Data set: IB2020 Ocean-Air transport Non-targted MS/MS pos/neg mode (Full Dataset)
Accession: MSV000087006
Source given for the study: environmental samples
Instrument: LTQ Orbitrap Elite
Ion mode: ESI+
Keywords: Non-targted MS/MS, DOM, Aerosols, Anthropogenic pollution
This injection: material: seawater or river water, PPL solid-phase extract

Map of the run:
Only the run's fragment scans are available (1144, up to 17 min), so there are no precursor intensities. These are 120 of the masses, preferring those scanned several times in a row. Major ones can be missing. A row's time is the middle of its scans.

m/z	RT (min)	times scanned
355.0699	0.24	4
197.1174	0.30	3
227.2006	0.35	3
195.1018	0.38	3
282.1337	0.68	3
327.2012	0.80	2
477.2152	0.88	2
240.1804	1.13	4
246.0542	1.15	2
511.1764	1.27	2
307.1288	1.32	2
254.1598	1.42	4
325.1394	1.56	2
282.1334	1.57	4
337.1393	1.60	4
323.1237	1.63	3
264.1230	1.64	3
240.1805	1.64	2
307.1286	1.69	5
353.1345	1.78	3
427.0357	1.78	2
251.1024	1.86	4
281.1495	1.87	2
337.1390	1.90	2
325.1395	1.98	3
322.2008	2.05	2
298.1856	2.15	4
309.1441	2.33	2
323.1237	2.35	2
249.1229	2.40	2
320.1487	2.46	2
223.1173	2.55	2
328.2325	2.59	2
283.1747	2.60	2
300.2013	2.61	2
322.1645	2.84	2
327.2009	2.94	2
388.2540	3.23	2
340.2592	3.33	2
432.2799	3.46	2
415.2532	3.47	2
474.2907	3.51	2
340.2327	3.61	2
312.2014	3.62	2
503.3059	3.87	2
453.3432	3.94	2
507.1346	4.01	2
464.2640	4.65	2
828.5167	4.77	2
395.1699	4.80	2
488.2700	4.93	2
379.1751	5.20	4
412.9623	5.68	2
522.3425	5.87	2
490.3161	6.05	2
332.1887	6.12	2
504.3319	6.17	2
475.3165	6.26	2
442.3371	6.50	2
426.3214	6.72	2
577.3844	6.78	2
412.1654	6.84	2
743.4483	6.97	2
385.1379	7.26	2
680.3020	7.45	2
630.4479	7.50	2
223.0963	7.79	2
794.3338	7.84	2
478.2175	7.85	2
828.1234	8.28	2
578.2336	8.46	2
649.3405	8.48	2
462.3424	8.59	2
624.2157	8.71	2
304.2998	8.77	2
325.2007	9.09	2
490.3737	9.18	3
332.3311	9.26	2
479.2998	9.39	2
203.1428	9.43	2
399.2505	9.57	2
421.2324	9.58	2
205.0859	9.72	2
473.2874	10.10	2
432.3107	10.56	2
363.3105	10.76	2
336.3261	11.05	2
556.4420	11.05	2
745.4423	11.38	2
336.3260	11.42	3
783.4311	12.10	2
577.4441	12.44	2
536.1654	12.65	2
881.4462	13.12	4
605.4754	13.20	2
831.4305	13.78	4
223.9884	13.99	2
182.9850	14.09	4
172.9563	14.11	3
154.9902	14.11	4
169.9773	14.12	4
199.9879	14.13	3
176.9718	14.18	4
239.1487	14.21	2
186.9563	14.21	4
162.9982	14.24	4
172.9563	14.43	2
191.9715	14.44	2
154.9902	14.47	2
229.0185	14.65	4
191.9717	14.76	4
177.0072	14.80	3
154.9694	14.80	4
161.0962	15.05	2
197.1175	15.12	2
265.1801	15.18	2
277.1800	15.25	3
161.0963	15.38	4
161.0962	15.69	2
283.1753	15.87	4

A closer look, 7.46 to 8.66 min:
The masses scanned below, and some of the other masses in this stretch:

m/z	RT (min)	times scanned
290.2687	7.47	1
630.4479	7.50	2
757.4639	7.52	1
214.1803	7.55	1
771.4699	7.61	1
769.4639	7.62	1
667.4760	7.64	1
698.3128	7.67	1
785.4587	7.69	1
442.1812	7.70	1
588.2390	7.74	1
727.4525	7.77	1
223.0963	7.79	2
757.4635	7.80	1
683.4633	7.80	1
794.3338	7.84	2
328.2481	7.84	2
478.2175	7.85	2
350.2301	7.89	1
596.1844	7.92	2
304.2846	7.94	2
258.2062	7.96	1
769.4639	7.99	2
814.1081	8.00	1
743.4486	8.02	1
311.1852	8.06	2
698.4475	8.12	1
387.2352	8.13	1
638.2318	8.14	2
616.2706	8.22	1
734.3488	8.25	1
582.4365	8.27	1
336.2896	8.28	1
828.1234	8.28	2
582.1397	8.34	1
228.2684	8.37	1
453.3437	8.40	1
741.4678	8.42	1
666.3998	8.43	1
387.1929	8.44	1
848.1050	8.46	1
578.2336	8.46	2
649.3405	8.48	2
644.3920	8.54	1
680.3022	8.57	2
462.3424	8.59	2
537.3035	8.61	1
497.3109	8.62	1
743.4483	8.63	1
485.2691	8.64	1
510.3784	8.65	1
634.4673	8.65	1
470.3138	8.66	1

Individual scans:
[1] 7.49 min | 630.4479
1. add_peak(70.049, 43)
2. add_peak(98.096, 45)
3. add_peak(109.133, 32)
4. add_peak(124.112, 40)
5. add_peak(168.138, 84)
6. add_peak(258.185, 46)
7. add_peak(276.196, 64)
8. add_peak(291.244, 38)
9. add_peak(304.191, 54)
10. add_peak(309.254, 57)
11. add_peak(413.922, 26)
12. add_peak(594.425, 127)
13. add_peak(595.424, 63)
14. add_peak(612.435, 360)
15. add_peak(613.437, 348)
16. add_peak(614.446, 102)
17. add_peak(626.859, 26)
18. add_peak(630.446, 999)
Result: Ion formula C36H60N3O6+; adduct and structure open. This scan alone may not settle the call.
Fragment ions: m/z 630.446 C36H60N3O6+ (precursor); m/z 612.435 C36H58N3O5+ (loss of H2O); m/z 594.425 C36H56N3O4+ (loss of 2 H2O); m/z 304.191 C21H24N2+•; m/z 258.185 C17H24NO+; m/z 168.138 C10H18NO+; m/z 124.112 C8H14N+; m/z 98.096 C6H12N+

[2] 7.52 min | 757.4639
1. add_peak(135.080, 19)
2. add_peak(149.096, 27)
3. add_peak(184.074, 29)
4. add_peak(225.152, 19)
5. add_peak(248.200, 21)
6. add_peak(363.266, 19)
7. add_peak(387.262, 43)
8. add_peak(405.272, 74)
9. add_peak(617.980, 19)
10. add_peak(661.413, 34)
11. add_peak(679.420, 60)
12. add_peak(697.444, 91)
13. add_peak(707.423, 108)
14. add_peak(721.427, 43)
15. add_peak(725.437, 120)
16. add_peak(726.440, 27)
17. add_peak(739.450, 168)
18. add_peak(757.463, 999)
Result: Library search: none. No confident formula. Neutral losses: H2O to 739.450. Low-mass fragments fit 149.096 C10H13O+, 135.080 C9H11O+.

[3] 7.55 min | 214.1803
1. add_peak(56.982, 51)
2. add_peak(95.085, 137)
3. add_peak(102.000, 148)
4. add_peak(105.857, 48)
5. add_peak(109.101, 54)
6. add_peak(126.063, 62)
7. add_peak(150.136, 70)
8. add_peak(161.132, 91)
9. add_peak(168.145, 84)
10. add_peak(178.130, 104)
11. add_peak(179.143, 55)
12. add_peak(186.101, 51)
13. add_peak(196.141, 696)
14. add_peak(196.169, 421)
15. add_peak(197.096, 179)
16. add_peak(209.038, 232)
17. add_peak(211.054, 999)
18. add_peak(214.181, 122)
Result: Ion formula C12H24NO2+; adduct and structure open. This scan alone may not settle the call.

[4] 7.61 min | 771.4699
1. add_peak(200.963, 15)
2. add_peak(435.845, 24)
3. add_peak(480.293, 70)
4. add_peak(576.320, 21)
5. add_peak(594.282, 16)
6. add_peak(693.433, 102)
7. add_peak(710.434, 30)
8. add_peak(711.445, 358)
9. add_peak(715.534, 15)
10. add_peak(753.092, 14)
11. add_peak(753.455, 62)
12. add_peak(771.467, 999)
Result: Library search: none. No confident formula. Neutral losses: H2O to 753.455, C2H4O2 to 711.445.

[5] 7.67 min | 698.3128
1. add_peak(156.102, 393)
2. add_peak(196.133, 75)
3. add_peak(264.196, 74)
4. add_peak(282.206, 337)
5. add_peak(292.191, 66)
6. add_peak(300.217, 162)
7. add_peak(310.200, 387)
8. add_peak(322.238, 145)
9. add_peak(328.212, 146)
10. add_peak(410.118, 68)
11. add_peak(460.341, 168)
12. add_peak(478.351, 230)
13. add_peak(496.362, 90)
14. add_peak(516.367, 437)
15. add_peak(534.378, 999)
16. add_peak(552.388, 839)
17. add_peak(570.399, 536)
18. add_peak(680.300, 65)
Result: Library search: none. No confident formula. Low-mass fragments fit 156.102 C8H14NO2+.

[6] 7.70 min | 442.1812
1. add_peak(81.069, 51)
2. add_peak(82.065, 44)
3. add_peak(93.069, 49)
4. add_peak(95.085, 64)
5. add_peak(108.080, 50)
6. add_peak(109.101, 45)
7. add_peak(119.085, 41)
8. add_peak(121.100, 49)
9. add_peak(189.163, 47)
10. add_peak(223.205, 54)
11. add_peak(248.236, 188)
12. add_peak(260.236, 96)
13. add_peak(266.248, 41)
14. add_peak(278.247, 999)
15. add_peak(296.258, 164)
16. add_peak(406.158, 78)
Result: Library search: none. No confident formula. Low-mass fragments fit 95.085 C7H11+, 81.069 C6H9+.

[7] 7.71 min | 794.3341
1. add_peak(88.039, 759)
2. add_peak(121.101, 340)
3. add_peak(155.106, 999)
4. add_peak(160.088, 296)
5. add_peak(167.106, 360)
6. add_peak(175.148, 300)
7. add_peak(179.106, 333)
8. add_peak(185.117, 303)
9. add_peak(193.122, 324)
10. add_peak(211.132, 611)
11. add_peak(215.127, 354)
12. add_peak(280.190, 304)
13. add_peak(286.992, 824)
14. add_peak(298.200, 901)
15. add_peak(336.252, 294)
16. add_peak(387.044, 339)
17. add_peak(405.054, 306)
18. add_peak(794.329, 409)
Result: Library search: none. No confident formula. Low-mass fragments fit 167.106 C10H15O2+, 155.106 C9H15O2+, 121.101 C9H13+, 88.039 C3H6NO2+.

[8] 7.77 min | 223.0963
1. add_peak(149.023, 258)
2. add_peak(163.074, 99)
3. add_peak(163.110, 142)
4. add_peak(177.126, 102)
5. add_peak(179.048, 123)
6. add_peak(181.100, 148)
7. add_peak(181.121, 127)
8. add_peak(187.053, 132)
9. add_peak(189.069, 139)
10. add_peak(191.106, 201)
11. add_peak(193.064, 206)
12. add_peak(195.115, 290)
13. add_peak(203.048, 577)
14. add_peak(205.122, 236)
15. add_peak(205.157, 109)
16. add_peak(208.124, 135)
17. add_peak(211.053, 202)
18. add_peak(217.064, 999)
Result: Ion formula C12H15O4+; adduct and structure open. This scan alone may not settle the call.

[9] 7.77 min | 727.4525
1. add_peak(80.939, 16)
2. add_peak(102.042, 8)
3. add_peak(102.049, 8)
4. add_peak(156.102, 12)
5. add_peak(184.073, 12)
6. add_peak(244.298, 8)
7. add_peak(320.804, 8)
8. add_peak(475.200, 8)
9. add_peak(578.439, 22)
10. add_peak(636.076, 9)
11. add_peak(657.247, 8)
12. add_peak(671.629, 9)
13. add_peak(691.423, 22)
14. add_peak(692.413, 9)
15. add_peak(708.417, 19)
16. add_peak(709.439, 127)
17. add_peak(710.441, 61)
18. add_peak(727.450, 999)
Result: Best ion formula, uncertain: C41H63N2O9+. This scan alone may not settle the call.

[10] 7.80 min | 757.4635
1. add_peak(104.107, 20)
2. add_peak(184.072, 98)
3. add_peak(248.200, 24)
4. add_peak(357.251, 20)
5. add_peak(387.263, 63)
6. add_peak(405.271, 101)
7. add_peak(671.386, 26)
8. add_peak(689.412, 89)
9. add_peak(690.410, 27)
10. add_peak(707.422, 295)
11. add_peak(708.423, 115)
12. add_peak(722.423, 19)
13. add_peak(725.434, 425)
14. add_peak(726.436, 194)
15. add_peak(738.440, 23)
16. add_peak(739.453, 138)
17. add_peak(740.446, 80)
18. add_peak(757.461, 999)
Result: Best ion formula, uncertain: C42H65N2O10+. This scan alone may not settle the call.
Fragment ions: m/z 757.461 C42H65N2O10+ (precursor); m/z 725.434 C41H61N2O9+ (loss of CH4O); m/z 722.423 C42H60NO9+ (loss of H2O + NH3); m/z 707.422 C41H59N2O8+; m/z 689.412 C41H57N2O7+; m/z 671.386 C37H55N2O9+ (loss of C5H10O); m/z 387.263 C23H35N2O3+; m/z 248.200 C16H26NO+; m/z 104.107 C5H14NO+

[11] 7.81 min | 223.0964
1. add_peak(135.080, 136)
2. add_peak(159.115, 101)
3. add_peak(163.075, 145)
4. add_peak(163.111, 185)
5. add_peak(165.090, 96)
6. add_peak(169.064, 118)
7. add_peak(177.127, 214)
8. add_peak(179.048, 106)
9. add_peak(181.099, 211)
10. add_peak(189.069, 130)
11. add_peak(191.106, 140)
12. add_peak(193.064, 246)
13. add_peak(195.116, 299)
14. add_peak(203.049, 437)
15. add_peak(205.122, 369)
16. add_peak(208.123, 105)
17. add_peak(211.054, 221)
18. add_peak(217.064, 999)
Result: Ion formula C12H15O4+; adduct and structure open. This scan alone may not settle the call.

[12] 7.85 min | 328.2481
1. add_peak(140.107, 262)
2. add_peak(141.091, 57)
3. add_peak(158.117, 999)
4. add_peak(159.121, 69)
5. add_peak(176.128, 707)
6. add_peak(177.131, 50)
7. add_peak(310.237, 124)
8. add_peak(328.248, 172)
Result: [M+H]+ of C18H33NO4; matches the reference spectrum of N1C(=O)CCCCCCCC(C)OC(=O)CC(O)C1CC(C)C.
Fragment ions: m/z 328.248 C18H34NO4+ (precursor); m/z 310.237 C18H32NO3+ (loss of H2O); m/z 176.128 C8H18NO3+ (loss of C10H16O); m/z 158.117 C8H16NO2+ (loss of C10H18O2); m/z 140.107 C8H14NO+ (loss of C10H20O3)

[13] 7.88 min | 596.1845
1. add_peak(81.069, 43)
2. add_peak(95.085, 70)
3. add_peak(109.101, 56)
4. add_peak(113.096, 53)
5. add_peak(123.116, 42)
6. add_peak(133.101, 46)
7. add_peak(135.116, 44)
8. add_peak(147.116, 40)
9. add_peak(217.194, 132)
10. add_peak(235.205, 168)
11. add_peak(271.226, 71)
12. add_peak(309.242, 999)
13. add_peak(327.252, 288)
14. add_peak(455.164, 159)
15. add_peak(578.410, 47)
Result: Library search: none. No confident formula. Neutral losses: C2H8NO4P to 455.164. Low-mass fragments fit 113.096 C7H13O+, 109.101 C8H13+, 95.085 C7H11+.

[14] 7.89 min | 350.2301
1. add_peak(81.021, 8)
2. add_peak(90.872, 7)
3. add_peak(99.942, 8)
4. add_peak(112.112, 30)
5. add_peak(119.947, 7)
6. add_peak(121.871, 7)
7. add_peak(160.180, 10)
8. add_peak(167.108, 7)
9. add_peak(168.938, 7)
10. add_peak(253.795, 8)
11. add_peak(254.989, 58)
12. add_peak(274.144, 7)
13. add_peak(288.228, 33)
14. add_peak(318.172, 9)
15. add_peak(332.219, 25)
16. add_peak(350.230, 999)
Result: Appears at about the same time as scan 12, and together they fit one molecule, C18H33NO4, as [M+H]+ there and [M+Na]+ here. The ion is then C18H33NNaO4+.

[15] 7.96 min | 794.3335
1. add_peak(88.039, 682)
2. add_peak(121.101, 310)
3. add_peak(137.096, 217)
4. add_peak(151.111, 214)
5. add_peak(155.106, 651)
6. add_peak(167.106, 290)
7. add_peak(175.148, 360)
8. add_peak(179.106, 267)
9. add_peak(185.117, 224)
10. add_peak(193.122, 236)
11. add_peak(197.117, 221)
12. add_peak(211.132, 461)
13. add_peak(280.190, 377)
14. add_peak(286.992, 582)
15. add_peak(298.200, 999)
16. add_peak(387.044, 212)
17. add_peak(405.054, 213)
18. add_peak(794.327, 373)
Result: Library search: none. No confident formula. Low-mass fragments fit 167.106 C10H15O2+, 155.106 C9H15O2+, 151.111 C10H15O+, 137.096 C9H13O+, 121.101 C9H13+, 88.039 C3H6NO2+.

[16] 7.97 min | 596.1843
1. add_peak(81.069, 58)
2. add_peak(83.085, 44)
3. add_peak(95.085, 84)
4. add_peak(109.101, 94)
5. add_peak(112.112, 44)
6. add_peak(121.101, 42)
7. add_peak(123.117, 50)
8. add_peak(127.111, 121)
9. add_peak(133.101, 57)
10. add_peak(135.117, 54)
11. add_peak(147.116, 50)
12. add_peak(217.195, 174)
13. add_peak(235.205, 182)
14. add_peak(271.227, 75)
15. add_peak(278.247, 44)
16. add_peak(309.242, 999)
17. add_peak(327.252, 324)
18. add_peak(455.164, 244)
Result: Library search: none. No confident formula. Neutral losses: C2H8NO4P to 455.164. Low-mass fragments fit 147.116 C11H15+, 135.117 C10H15+, 133.101 C10H13+, 127.111 C8H15O+, 109.101 C8H13+, 95.085 C7H11+, 81.069 C6H9+.

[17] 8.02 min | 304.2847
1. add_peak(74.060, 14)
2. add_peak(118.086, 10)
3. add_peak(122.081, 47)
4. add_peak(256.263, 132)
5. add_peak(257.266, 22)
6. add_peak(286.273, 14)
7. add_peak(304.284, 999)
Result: [M+H]+ of C17H37NO3; a weak lead is N,N-bis(2-hydroxyethyl)tridecan-1-amine oxide, CCCCCCCCCCCCC[N+]([O-])(CCO)CCO or something close to it. Likely class: Organonitrogen compounds.
Fragment ions: m/z 304.284 C17H38NO3+ (precursor); m/z 286.273 C17H36NO2+ (loss of H2O); m/z 256.263 C16H34NO+ (loss of CH4O2); m/z 122.081 C4H12NO3+ (loss of C13H26); m/z 118.086 C5H12NO2+ (loss of C12H26O); m/z 74.060 C3H8NO+

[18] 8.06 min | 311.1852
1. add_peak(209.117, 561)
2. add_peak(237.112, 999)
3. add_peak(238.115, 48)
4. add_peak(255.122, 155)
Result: Best ion formula, uncertain: C17H27O5+.
Fragment ions: m/z 255.122 C13H19O5+ (loss of C4H8); m/z 237.112 C13H17O4+ (loss of C4H10O); m/z 209.117 C12H17O3+ (loss of C5H10O2)

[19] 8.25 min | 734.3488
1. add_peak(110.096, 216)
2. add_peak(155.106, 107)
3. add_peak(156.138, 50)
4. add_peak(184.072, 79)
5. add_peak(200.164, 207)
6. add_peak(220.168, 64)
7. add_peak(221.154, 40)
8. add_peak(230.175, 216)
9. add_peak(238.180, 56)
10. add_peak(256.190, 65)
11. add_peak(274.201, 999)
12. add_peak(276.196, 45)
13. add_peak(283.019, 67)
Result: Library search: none. No confident formula. Low-mass fragments fit 155.106 C9H15O2+, 110.096 C7H12N+.

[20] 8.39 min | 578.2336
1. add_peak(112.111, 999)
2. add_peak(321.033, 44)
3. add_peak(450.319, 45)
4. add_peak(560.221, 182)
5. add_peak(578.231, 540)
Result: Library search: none. No confident formula. Neutral losses: H2O to 560.221. Low-mass fragments fit 112.111 C7H14N+.

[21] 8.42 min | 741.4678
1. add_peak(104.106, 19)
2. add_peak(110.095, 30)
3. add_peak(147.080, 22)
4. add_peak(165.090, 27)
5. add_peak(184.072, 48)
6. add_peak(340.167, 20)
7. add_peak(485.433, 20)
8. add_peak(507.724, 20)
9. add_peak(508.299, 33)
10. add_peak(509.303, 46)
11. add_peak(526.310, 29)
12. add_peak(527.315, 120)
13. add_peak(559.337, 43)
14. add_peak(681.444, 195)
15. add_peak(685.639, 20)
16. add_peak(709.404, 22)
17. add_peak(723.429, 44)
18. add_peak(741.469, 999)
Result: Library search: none. No confident formula. Neutral losses: C2H4O2 to 681.444. Low-mass fragments fit 165.090 C10H13O2+, 104.106 C5H14NO+.

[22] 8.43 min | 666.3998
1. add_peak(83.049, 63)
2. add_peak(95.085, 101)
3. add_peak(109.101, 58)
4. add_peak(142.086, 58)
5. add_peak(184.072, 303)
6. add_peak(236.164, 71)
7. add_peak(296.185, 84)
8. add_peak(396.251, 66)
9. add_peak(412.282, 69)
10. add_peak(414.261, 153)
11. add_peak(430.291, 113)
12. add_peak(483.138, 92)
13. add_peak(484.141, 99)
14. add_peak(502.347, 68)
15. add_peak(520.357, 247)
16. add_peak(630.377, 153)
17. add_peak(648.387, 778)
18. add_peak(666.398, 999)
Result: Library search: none. No confident formula. Neutral losses: H2O to 648.387, 2 H2O to 630.377. Low-mass fragments fit 142.086 C7H12NO2+, 109.101 C8H13+, 95.085 C7H11+, 83.049 C5H7O+.

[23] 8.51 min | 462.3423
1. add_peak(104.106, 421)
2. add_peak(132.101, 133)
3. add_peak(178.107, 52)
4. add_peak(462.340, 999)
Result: [M+H]+ of C24H47NO7; a weak lead is LDGCC 14:0, CCCCCCCCCCCCCC(=O)OCC(O)COC(OCC[N+](C)(C)C)C(=O)[O-] or something close to it.
Fragment ions: m/z 462.340 C24H48NO7+ (precursor); m/z 178.107 C7H16NO4+; m/z 132.101 C6H14NO2+; m/z 104.106 C5H14NO+

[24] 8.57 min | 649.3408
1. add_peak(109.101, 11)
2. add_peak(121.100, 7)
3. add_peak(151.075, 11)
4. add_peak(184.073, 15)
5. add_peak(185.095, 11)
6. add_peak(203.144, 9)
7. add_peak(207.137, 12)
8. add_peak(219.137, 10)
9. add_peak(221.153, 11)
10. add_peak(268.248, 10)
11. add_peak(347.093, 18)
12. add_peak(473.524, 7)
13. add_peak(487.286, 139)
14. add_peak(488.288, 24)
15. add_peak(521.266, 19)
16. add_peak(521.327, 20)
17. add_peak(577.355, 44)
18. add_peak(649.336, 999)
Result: Ion C29H54NaO14+, likely [M+Na]+ of C29H54O14; structure open. Likely class: Glycerolipids.
Fragment ions: m/z 649.336 C29H54NaO14+ (precursor); m/z 521.327 C24H50NaO10+ (loss of C5H4O4); m/z 487.286 C23H44NaO9+ (loss of C6H10O5); m/z 347.093 C12H20NaO10+; m/z 221.153 C14H21O2+; m/z 219.137 C14H19O2+; m/z 207.137 C13H19O2+; m/z 185.095 C13H13O+; m/z 151.075 C9H11O2+; m/z 109.101 C8H13+

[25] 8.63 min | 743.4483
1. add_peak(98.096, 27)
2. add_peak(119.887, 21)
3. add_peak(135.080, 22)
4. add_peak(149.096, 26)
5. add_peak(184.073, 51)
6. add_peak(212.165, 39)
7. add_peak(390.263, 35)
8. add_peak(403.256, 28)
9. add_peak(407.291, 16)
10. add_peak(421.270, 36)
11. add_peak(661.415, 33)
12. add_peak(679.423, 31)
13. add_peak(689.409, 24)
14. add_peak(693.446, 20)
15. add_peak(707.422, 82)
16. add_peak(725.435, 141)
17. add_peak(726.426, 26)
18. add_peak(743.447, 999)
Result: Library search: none. No confident formula. Neutral losses: H2O to 725.435. Low-mass fragments fit 149.096 C10H13O+, 135.080 C9H11O+, 98.096 C6H12N+.

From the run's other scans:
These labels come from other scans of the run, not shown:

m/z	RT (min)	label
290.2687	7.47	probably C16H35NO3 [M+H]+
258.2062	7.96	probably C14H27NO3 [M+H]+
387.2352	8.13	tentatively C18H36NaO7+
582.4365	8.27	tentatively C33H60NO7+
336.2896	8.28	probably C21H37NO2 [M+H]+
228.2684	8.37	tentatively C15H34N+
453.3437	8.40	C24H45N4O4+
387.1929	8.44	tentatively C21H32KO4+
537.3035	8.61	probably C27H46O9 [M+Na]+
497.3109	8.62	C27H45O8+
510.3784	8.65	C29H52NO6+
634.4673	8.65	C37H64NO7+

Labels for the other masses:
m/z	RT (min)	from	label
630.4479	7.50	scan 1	probably C36H60N3O6+
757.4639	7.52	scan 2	unassigned
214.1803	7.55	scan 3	probably C12H24NO2+
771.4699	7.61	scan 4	unassigned
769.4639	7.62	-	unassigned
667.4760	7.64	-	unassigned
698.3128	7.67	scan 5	unassigned
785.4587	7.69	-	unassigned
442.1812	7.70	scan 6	unassigned
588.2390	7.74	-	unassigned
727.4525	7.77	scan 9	tentatively C41H63N2O9+
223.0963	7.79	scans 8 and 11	probably C12H15O4+
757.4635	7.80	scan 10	tentatively C42H65N2O10+
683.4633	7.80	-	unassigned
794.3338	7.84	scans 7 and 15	unassigned
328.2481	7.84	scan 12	putatively CC(C)CC1NC(=O)CCCCCCCC(C)OC(=O)CC1O, C18H33NO4 [M+H]+
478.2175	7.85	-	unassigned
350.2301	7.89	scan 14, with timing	probably [M+Na]+ of the molecule that gives 328.2481 (putatively CC(C)CC1NC(=O)CCCCCCCC(C)OC(=O)CC1O)
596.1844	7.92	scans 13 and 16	unassigned
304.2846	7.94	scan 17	tentatively N,N-bis(2-hydroxyethyl)tridecan-1-amine oxide or an isomer, C17H37NO3 [M+H]+, usually a lab contaminant
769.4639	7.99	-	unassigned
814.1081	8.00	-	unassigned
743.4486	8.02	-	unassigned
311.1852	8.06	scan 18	tentatively C17H27O5+
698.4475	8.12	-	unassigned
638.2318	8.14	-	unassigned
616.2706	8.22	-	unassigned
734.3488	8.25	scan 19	unassigned
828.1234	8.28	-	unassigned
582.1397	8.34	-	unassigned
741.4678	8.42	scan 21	unassigned
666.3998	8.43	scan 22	unassigned
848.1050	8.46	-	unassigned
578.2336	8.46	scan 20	unassigned
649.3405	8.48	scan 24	probably C29H54O14 [M+Na]+
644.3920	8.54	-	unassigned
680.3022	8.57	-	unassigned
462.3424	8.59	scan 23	tentatively LDGCC 14:0 or an isomer, C24H47NO7 [M+H]+
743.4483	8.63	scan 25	unassigned
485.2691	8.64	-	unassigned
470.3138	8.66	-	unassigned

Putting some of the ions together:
- At 7.84 min, 2 masses probably come from one molecule, putatively CC(C)CC1NC(=O)CCCCCCCC(C)OC(=O)CC1O (C18H33NO4): 328.2481 [M+H]+ and 350.2301 [M+Na]+.